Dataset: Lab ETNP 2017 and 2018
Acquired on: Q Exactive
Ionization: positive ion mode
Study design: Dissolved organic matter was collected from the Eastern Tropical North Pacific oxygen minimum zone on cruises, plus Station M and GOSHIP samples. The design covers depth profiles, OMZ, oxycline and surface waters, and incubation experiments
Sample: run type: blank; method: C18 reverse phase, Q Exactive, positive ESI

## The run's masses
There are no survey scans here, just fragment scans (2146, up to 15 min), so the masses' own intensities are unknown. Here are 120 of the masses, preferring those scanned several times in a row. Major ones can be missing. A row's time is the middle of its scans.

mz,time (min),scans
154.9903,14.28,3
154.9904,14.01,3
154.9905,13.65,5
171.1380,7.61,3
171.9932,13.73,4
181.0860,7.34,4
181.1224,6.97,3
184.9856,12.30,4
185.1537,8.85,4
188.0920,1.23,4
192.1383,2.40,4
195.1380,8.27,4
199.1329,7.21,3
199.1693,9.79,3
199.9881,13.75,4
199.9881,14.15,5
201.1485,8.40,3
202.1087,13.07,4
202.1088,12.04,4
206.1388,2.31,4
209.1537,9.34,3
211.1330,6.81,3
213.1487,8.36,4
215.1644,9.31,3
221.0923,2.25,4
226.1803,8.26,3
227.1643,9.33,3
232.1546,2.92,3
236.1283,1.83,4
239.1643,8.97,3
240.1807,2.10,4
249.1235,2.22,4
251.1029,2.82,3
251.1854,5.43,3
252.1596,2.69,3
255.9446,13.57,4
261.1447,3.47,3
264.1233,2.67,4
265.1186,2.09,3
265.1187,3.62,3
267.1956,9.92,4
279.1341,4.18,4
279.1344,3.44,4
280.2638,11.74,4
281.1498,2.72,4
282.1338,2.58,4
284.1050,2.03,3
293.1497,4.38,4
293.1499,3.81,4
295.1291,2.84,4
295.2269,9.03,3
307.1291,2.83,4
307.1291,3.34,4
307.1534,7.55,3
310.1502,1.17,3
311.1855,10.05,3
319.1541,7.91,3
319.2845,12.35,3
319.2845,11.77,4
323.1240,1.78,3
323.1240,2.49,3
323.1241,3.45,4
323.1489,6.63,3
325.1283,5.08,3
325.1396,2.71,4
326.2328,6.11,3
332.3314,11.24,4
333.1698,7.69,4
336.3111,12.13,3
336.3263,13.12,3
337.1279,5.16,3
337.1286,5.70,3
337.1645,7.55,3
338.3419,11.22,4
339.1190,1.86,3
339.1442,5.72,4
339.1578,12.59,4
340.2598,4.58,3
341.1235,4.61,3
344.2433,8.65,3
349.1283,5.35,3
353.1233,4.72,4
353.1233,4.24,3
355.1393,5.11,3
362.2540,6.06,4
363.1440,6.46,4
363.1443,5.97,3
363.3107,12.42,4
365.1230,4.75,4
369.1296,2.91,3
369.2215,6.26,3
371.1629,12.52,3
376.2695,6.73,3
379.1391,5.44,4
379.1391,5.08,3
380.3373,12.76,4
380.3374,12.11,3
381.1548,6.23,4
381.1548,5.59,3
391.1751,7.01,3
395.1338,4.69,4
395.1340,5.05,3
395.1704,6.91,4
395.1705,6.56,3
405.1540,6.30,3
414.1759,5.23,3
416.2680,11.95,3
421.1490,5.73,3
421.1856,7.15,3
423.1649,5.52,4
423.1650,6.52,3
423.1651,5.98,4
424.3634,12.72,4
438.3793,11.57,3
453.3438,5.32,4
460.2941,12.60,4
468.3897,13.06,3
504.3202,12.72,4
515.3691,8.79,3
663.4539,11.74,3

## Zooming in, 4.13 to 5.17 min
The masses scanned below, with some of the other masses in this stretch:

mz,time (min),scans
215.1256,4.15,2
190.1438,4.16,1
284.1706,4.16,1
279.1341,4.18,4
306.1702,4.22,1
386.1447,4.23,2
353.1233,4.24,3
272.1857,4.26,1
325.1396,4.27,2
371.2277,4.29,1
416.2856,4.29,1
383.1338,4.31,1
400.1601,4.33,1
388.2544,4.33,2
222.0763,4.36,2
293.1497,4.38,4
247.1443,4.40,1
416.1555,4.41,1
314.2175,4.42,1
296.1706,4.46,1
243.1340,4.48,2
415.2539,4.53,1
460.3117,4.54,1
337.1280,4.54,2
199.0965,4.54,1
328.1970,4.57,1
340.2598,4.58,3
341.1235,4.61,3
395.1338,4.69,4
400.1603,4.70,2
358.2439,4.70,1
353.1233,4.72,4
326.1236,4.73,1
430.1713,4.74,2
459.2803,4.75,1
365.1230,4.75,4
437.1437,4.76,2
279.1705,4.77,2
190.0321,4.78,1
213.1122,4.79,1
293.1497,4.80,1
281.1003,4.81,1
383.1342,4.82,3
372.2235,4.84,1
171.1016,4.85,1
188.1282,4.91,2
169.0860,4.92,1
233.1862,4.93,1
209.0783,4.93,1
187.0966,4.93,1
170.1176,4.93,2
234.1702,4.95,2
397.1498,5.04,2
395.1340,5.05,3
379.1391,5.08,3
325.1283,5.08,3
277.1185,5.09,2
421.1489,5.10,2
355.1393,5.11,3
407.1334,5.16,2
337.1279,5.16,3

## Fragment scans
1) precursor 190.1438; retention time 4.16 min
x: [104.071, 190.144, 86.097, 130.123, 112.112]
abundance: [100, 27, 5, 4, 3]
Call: Composition C9H20NO3+; not identified further. Estimated probability 1.00.
Fragment ions: 86.097 C5H12N+; 104.071 C4H10NO2+ (C5H10O lost); 130.123 C7H16NO+ (C2H4O2 lost); 190.144 precursor

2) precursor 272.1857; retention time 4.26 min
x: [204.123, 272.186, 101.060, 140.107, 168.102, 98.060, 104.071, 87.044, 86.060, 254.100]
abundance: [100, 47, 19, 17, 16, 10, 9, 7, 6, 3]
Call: Tentative composition C14H26NO4+. Estimated probability 0.80.
Fragment ions: 86.060 C4H8NO+; 87.044 C4H7O2+; 98.060 C5H8NO+; 101.060 C5H9O2+; 104.071 C4H10NO2+; 140.107 C8H14NO+; 168.102 C9H14NO2+; 204.123 C9H18NO4+ (C5H8 lost); 272.186 precursor

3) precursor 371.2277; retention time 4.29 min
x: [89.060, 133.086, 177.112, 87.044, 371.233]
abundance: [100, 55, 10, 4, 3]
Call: [M+H]+ of C16H34O9: Octaethylene glycol, OCCOCCOCCOCCOCCOCCOCCOCCO. Estimated probability 0.92. Likely class: Organooxygen compounds.
Ranked candidates for C16H34O9 [M+H]+: Octaethylene glycol, OCCOCCOCCOCCOCCOCCOCCOCCO 92%; none of these 8%
Fragment ions: 87.044 C4H7O2+; 89.060 C4H9O2+ from *CCOCCO; 133.086 C6H13O3+ from *CCOCCOCCO; 177.112 C8H17O4+ from *CCOCCOCCOCCO

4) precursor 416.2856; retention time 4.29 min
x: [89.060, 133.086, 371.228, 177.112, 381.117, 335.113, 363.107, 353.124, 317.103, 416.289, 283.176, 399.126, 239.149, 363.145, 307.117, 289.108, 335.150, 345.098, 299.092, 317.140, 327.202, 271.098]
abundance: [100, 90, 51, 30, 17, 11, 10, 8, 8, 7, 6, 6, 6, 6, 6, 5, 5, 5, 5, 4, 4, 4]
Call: C18H42NO9+; most likely C18H38O9 as [M+NH4]+. No structure assigned. Estimated probability 0.96.
Fragment ions: 89.060 C4H9O2+; 133.086 C6H13O3+; 177.112 C8H17O4+; 239.149 C10H23O6+; 283.176 C12H27O7+; 327.202 C14H31O8+ (C4H11NO lost); 371.228 C16H35O9+ (C2H7N lost); 416.289 precursor

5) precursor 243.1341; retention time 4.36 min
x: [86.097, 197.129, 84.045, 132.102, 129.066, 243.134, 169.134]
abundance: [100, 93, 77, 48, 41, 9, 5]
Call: Composition C11H19N2O4+; not identified further. Estimated probability 1.00. Likely class: Carboxylic acids and derivatives.
Fragment ions: 84.045 C4H6NO+; 86.097 C5H12N+; 129.066 C5H9N2O2+; 132.102 C6H14NO2+; 169.134 C9H17N2O+ (C2H2O3 lost); 197.129 C10H17N2O2+ (CH2O2 lost); 243.134 precursor

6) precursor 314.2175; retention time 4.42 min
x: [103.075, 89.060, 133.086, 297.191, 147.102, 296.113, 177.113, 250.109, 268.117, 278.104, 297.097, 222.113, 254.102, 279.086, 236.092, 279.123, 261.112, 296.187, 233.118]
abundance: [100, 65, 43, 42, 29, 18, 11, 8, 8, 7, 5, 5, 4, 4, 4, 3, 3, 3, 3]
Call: C13H32NO7+; most likely C13H28O7 as [M+NH4]+. No structure assigned. Estimated probability 1.00.
Ranked candidates for C13H28O7 [M+NH4]+: hexaethylene glycol monomethyl ether, COCCOCCOCCOCCOCCOCCO 46%; none of these 54%
Fragment ions: 89.060 C4H9O2+; 103.075 C5H11O2+; 133.086 C6H13O3+; 147.102 C7H15O3+; 297.191 C13H29O7+ (NH3 lost)

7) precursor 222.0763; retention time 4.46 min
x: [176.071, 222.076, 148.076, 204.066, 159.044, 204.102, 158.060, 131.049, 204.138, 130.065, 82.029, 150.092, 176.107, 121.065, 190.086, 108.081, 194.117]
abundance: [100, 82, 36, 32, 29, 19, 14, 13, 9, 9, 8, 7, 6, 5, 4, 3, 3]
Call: Composition C11H12NO4+; not identified further. Estimated probability 1.00.
Fragment ions: 82.029 C4H4NO+; 121.065 C8H9O+; 130.065 C9H8N+ (C2H4O4 lost); 131.049 C9H7O+ (C2H5NO3 lost); 148.076 C9H10NO+ (C2H2O3 lost); 150.092 C9H12NO+ (C2O3 lost); 158.060 C10H8NO+ (CH2O2 + H2O lost); 159.044 C10H7O2+ (CH5NO2 lost); 176.071 C10H10NO2+ (CH2O2 lost); 204.066 C11H10NO3+ (H2O lost); 222.076 precursor

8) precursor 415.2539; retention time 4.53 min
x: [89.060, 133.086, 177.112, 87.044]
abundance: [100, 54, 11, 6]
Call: [M+H]+ of C18H38O10: Nonaethylene glycol, OCCOCCOCCOCCOCCOCCOCCOCCOCCO. Estimated probability 0.92.
Ranked candidates for C18H38O10 [M+H]+: Nonaethylene glycol, OCCOCCOCCOCCOCCOCCOCCOCCOCCO 92%; none of these 8%
Fragment ions: 87.044 C4H7O2+; 89.060 C4H9O2+ from *CCOCCO; 133.086 C6H13O3+ from *CCOCCOCCO; 177.112 C8H17O4+ from *CCOCCOCCOCCO

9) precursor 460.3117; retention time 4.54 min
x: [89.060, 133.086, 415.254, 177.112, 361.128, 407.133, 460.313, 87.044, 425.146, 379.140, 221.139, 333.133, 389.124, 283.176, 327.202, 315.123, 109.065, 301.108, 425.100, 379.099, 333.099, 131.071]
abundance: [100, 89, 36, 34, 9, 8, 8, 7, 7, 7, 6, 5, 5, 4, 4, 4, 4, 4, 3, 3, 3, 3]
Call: C20H46NO10+; most likely C20H42O10 as [M+NH4]+. No structure assigned. Estimated probability 0.95. Likely class: Organooxygen compounds.
Fragment ions: 87.044 C4H7O2+; 89.060 C4H9O2+; 133.086 C6H13O3+; 177.112 C8H17O4+; 221.139 C10H21O5+; 283.176 C12H27O7+; 327.202 C14H31O8+; 415.254 C18H39O10+ (C2H7N lost); 460.313 precursor

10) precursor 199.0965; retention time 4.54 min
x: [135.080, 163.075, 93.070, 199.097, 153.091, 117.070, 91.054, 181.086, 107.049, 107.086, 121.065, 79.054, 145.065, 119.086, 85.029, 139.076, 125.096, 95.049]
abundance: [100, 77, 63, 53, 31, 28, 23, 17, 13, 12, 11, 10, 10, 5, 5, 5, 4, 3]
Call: C10H15O4+; most likely C10H14O4 as [M+H]+. No structure assigned. Estimated probability 0.87.
Fragment ions: 79.054 C6H7+; 85.029 C4H5O2+; 91.054 C7H7+; 93.070 C7H9+; 107.049 C7H7O+ (C3H8O3 lost); 107.086 C8H11+ (C2H4O4 lost); 117.070 C9H9+; 119.086 C9H11+ (CH4O4 lost); 121.065 C8H9O+ (C2H6O3 lost); 125.096 C8H13O+ (C2H2O3 lost); 135.080 C9H11O+ (CH2O2 + H2O lost); 139.076 C8H11O2+ (C2H4O2 lost); 145.065 C10H9O+ (3 H2O lost); 153.091 C9H13O2+ (CH2O2 lost); 163.075 C10H11O2+ (2 H2O lost); 181.086 C10H13O3+ (H2O lost); 199.097 precursor

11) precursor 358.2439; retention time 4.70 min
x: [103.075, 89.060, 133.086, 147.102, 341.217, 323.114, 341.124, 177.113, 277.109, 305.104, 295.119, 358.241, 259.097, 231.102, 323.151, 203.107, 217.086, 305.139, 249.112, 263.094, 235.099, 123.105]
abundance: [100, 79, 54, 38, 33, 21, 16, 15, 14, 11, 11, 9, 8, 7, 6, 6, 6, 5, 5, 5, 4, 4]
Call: Tentatively COCCOCCOCCOCCOCCOCCOCCO or a related isomer (C15H32O8, [M+NH4]+). Estimated probability 0.51. Likely class: Organooxygen compounds.
Ranked candidates for C15H32O8 [M+NH4]+: COCCOCCOCCOCCOCCOCCOCCO 40%; none of these 60%
Fragment ions: 89.060 C4H9O2+; 103.075 C5H11O2+; 133.086 C6H13O3+; 147.102 C7H15O3+; 177.113 C8H17O4+; 341.217 C15H33O8+ (NH3 lost); 358.241 precursor

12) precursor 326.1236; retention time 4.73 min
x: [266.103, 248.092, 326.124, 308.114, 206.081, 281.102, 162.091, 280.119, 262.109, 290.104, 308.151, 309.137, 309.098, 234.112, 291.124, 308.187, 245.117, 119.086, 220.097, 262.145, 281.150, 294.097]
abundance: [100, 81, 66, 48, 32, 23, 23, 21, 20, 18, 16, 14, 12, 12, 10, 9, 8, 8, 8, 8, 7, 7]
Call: Tentatively O=C(O)CCCC(NC(Cc1ccc(O)cc1)C(=O)O)C(=O)O or a related isomer (C15H19NO7, [M+H]+). Estimated probability 0.57.
Ranked candidates for C15H19NO7 [M+H]+: O=C(O)CCCC(NC(Cc1ccc(O)cc1)C(=O)O)C(=O)O 28%; CC(=O)OC(C)C(NC(Cc1ccc(O)cc1)C(=O)O)C(=O)O 18%; none of these 54%
Fragment ions: 119.086 C9H11+; 162.091 C10H12NO+; 206.081 C11H12NO3+; 220.097 C12H14NO3+; 234.112 C13H16NO3+ (C2H4O4 lost); 248.092 C13H14NO4+ (C2H6O3 lost); 266.103 C13H16NO5+ (C2H4O2 lost); 281.102 C14H17O6+ (CH3NO lost); 294.097 C14H16NO6+ (CH4O lost); 308.114 C15H18NO6+ (H2O lost); 309.098 C15H17O7+ (NH3 lost); 326.124 precursor

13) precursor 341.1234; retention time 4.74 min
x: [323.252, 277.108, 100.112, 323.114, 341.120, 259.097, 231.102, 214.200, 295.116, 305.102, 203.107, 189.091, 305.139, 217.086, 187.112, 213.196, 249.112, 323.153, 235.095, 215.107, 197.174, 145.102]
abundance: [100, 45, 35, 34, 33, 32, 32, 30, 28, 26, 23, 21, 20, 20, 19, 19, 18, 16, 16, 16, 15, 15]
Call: C16H21O8+; most likely C16H20O8 as [M+H]+. No structure assigned. Estimated probability 0.72.
Fragment ions: 145.102 C11H13+; 187.112 C13H15O+; 189.091 C12H13O2+; 203.107 C13H15O2+; 215.107 C14H15O2+; 217.086 C13H13O3+; 231.102 C14H15O3+; 249.112 C14H17O4+ (C2H4O4 lost); 259.097 C15H15O4+; 277.108 C15H17O5+ (CH2O2 + H2O lost); 305.102 C16H17O6+ (2 H2O lost); 323.114 C16H19O7+ (H2O lost); 341.120 precursor

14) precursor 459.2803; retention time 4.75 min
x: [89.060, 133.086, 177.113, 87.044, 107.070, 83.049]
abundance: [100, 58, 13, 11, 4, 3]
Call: Likely decaethylene glycol, OCCOCCOCCOCCOCCOCCOCCOCCOCCOCCO (C20H42O11, [M+H]+). Estimated probability 0.89. Likely class: Organooxygen compounds.
Ranked candidates for C20H42O11 [M+H]+: decaethylene glycol, OCCOCCOCCOCCOCCOCCOCCOCCOCCOCCO 89%; none of these 11%
Fragment ions: 87.044 C4H7O2+; 89.060 C4H9O2+ from *CCOCCO; 133.086 C6H13O3+ from *CCOCCOCCO; 177.113 C8H17O4+ from *CCOCCOCCOCCO

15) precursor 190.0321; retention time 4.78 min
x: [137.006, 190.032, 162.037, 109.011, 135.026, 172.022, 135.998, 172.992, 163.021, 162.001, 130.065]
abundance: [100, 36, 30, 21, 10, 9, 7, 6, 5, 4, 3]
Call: Composition C10H8NOS+; not identified further. Estimated probability 0.99.
Ranked candidates for C10H9NO2S [M+H-H2O]+: 2-(2-cyanoethylsulfanyl)benzoic acid, N#CCCSc1ccccc1C(=O)O 9%; 2-(1-cyanoethylsulfanyl)benzoic acid, CC(C#N)Sc1ccccc1C(=O)O 3%; none of these 88%
Fragment ions: 109.011 C6H5S+ (C4H3NO lost); 135.026 C8H7S+ (C2HNO lost); 137.006 C7H5OS+ (C3H3N lost); 162.037 C9H8NS+ (CO lost); 163.021 C9H7OS+ (HCN lost); 172.022 C10H6NS+ (H2O lost); 190.032 precursor

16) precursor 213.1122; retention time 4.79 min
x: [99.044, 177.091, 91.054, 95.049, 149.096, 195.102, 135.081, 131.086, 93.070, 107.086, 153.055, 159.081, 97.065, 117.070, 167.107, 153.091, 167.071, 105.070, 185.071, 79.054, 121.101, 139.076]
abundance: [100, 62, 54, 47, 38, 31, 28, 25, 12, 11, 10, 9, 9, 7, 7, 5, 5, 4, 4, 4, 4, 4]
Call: Composition C11H17O4+; not identified further. Estimated probability 1.00.
Fragment ions: 79.054 C6H7+; 91.054 C7H7+; 93.070 C7H9+; 95.049 C6H7O+; 97.065 C6H9O+; 99.044 C5H7O2+; 105.070 C8H9+; 107.086 C8H11+; 117.070 C9H9+; 121.101 C9H13+ (C2H4O4 lost); 131.086 C10H11+; 135.081 C9H11O+ (C2H6O3 lost); 149.096 C10H13O+ (CH2O2 + H2O lost); 153.055 C8H9O3+ (C3H8O lost); 153.091 C9H13O2+ (C2H4O2 lost); 159.081 C11H11O+ (3 H2O lost); 167.071 C9H11O3+ (C2H6O lost); 167.107 C10H15O2+ (CH2O2 lost); 177.091 C11H13O2+ (2 H2O lost); 195.102 C11H15O3+ (H2O lost)

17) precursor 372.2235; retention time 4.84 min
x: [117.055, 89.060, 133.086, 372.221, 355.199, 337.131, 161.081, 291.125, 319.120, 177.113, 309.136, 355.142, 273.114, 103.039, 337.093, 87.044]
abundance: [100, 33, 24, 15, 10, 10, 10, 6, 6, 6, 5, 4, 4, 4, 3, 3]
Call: Tentatively COC(=O)COCCOCCOCCOCCOCCOCCO or a related isomer (C15H30O9, [M+NH4]+). Estimated probability 0.52. Likely class: Carboxylic acids and derivatives.
Ranked candidates for C15H30O9 [M+NH4]+: COC(=O)COCCOCCOCCOCCOCCOCCO 17%; O=C(O)CCOCCOCCOCCOCCOCCOCCO 4%; none of these 79%
Fragment ions: 89.060 C4H9O2+; 117.055 C5H9O3+; 133.086 C6H13O3+; 161.081 C7H13O4+; 177.113 C8H17O4+; 372.221 precursor

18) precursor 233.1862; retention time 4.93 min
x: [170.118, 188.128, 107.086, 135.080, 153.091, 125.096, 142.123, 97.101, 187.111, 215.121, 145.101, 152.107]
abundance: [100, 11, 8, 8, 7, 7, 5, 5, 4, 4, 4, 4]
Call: C11H25N2O3+; most likely C11H21NO3 as [M+NH4]+. No structure assigned. Estimated probability 0.85.
Ranked candidates for C11H21NO3 [M+NH4]+: ethyl 9-amino-9-oxononanoate, CCOC(=O)CCCCCCCC(N)=O 11%; none of these 89%
Fragment ions: 97.101 C7H13+; 107.086 C8H11+; 125.096 C8H13O+; 142.123 C8H16NO+ (C3H9NO2 lost); 170.118 C9H16NO2+; 188.128 C9H18NO3+ (C2H7N lost)

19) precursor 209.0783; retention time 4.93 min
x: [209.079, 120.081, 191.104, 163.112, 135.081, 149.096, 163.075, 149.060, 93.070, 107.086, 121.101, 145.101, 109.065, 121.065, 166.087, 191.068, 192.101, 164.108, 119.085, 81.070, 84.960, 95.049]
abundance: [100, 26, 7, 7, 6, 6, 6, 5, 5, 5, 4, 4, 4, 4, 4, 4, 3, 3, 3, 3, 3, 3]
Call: Losses from the precursor: H2O to 191.068. Low-mass fragments fit 109.065 C7H9O+, 107.086 C8H11+, 95.049 C6H7O+, 93.070 C7H9+, 81.070 C6H9+.

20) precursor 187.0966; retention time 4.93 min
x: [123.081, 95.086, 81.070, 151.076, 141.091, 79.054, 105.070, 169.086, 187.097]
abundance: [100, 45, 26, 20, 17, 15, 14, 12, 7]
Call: Composition C9H15O4+; not identified further. Estimated probability 1.00.
Fragment ions: 79.054 C6H7+; 81.070 C6H9+; 95.086 C7H11+ (C2H4O4 lost); 105.070 C8H9+; 123.081 C8H11O+ (CH2O2 + H2O lost); 141.091 C8H13O2+ (CH2O2 lost); 151.076 C9H11O2+ (2 H2O lost); 169.086 C9H13O3+ (H2O lost); 187.097 precursor

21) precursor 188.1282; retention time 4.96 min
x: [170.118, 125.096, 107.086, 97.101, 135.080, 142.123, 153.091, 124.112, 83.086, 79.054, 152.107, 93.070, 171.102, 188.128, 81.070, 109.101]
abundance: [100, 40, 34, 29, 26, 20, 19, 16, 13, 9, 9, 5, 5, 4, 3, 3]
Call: Composition C9H18NO3+; not identified further. Estimated probability 1.00. Likely class: Fatty Acyls.
Fragment ions: 79.054 C6H7+; 83.086 C6H11+; 93.070 C7H9+; 97.101 C7H13+ (C2H5NO3 lost); 107.086 C8H11+; 124.112 C8H14N+ (CH2O2 + H2O lost); 125.096 C8H13O+ (CH5NO2 lost); 135.080 C9H11O+ (2 H2O + NH3 lost); 142.123 C8H16NO+ (CH2O2 lost); 152.107 C9H14NO+ (2 H2O lost); 153.091 C9H13O2+ (H2O + NH3 lost); 170.118 C9H16NO2+ (H2O lost); 171.102 C9H15O3+ (NH3 lost); 188.128 precursor

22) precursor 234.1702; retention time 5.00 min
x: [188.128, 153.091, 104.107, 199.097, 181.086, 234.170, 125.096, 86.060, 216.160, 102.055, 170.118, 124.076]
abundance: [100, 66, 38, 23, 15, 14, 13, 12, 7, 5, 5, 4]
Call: Composition C11H24NO4+; not identified further. Estimated probability 1.00.
Fragment ions: 86.060 C4H8NO+; 102.055 C4H8NO2+; 104.107 C5H14NO+; 125.096 C8H13O+; 153.091 C9H13O2+; 170.118 C9H16NO2+; 188.128 C9H18NO3+ (C2H6O lost); 216.160 C11H22NO3+ (H2O lost); 234.170 precursor

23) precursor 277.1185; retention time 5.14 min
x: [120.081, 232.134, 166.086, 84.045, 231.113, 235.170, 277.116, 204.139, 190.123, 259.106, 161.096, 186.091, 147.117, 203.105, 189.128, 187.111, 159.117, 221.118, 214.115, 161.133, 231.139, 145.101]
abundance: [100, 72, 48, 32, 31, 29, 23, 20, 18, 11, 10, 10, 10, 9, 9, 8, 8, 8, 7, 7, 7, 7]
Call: C14H17N2O4+; most likely C14H16N2O4 as [M+H]+. No structure assigned. Estimated probability 0.81. Likely class: Carboxylic acids and derivatives.
Fragment ions: 84.045 C4H6NO+; 120.081 C8H10N+; 145.101 C11H13+; 147.117 C11H15+; 159.117 C12H15+; 161.096 C11H13O+; 161.133 C12H17+; 166.086 C9H12NO2+; 186.091 C12H12NO+ (C2H5NO3 lost); 187.111 C13H15O+ (CH2N2O3 lost); 189.128 C13H17O+ (CN2O3 lost); 190.123 C12H16NO+ (C2HNO3 lost); 221.118 C13H17O3+ (CN2O lost); 231.113 C13H15N2O2+ (CH2O2 lost); 277.116 precursor

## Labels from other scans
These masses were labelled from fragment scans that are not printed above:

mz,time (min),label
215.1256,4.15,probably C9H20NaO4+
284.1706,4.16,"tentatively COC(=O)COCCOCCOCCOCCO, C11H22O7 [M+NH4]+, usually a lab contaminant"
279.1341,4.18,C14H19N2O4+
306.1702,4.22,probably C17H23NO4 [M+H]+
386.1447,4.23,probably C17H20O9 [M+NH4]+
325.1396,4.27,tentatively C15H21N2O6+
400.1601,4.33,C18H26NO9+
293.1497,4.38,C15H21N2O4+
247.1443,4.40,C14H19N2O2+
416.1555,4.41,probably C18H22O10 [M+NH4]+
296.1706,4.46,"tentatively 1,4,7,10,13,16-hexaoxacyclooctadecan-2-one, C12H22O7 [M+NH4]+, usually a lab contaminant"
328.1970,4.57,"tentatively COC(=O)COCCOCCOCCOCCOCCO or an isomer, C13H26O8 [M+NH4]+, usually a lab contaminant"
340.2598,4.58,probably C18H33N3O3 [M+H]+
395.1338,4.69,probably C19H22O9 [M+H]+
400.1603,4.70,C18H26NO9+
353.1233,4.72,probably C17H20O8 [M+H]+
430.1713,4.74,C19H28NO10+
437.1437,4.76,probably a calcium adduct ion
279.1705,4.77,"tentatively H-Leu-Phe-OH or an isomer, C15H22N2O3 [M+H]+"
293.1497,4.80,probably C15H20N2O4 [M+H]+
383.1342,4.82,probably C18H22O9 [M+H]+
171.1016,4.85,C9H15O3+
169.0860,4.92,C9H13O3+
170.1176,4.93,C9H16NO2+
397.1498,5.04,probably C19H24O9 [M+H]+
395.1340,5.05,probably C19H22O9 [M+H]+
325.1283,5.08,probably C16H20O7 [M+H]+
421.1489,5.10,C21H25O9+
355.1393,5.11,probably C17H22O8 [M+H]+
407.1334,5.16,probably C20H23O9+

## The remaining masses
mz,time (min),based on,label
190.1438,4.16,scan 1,C9H20NO3+
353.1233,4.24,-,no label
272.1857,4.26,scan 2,tentatively C14H26NO4+
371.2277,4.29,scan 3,"Octaethylene glycol, C16H34O9 [M+H]+, usually a lab contaminant"
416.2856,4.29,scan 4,"probably C18H38O9 [M+NH4]+, in a PEG-type series, so probably a contaminant"
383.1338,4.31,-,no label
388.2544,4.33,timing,"probably [M+NH4]+ of the molecule that gives 371.2277 (Octaethylene glycol), usually a lab contaminant"
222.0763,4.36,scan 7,C11H12NO4+
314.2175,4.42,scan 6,probably C13H28O7 [M+NH4]+
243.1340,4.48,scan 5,C11H19N2O4+
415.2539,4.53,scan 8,"Nonaethylene glycol, C18H38O10 [M+H]+, usually a lab contaminant"
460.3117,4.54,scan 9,"probably C20H42O10 [M+NH4]+, in a PEG-type series, so probably a contaminant"
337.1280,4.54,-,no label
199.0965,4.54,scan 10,probably C10H14O4 [M+H]+
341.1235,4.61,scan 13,probably C16H20O8 [M+H]+
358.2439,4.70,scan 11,"tentatively COCCOCCOCCOCCOCCOCCOCCO or an isomer, C15H32O8 [M+NH4]+, usually a lab contaminant"
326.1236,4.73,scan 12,"tentatively O=C(O)CCCC(NC(Cc1ccc(O)cc1)C(=O)O)C(=O)O or an isomer, C15H19NO7 [M+H]+"
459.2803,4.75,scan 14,"likely decaethylene glycol, C20H42O11 [M+H]+, usually a lab contaminant"
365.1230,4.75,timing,probably [M+H-H2O]+ of the molecule that gives 383.1342 (C18H22O9)
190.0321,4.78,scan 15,C10H8NOS+
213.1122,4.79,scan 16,C11H17O4+
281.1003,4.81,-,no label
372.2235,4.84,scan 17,"tentatively COC(=O)COCCOCCOCCOCCOCCOCCO or an isomer, C15H30O9 [M+NH4]+, usually a lab contaminant"
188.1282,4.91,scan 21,C9H18NO3+
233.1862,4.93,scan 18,probably C11H21NO3 [M+NH4]+
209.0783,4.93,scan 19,no label
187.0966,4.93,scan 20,C9H15O4+
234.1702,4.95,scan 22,C11H24NO4+
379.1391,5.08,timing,probably [M+H-H2O]+ of the molecule that gives 397.1498 (C19H24O9)
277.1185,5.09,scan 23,probably C14H16N2O4 [M+H]+
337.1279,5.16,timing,probably [M+H-H2O]+ of the molecule that gives 355.1393 (C17H22O8)

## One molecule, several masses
- At 4.29 min, 2 masses probably come from one molecule, Octaethylene glycol (C16H34O9), usually a lab contaminant: 371.2277 [M+H]+ and 388.2544 [M+NH4]+.
- At 4.82 min, 2 masses probably come from one molecule, C18H22O9: 383.1342 [M+H]+ and 365.1230 [M+H-H2O]+.
- At 5.04 min, 2 masses probably come from one molecule, C19H24O9: 397.1498 [M+H]+ and 379.1391 [M+H-H2O]+.
- At 5.11 min, 2 masses probably come from one molecule, C17H22O8: 355.1393 [M+H]+ and 337.1279 [M+H-H2O]+.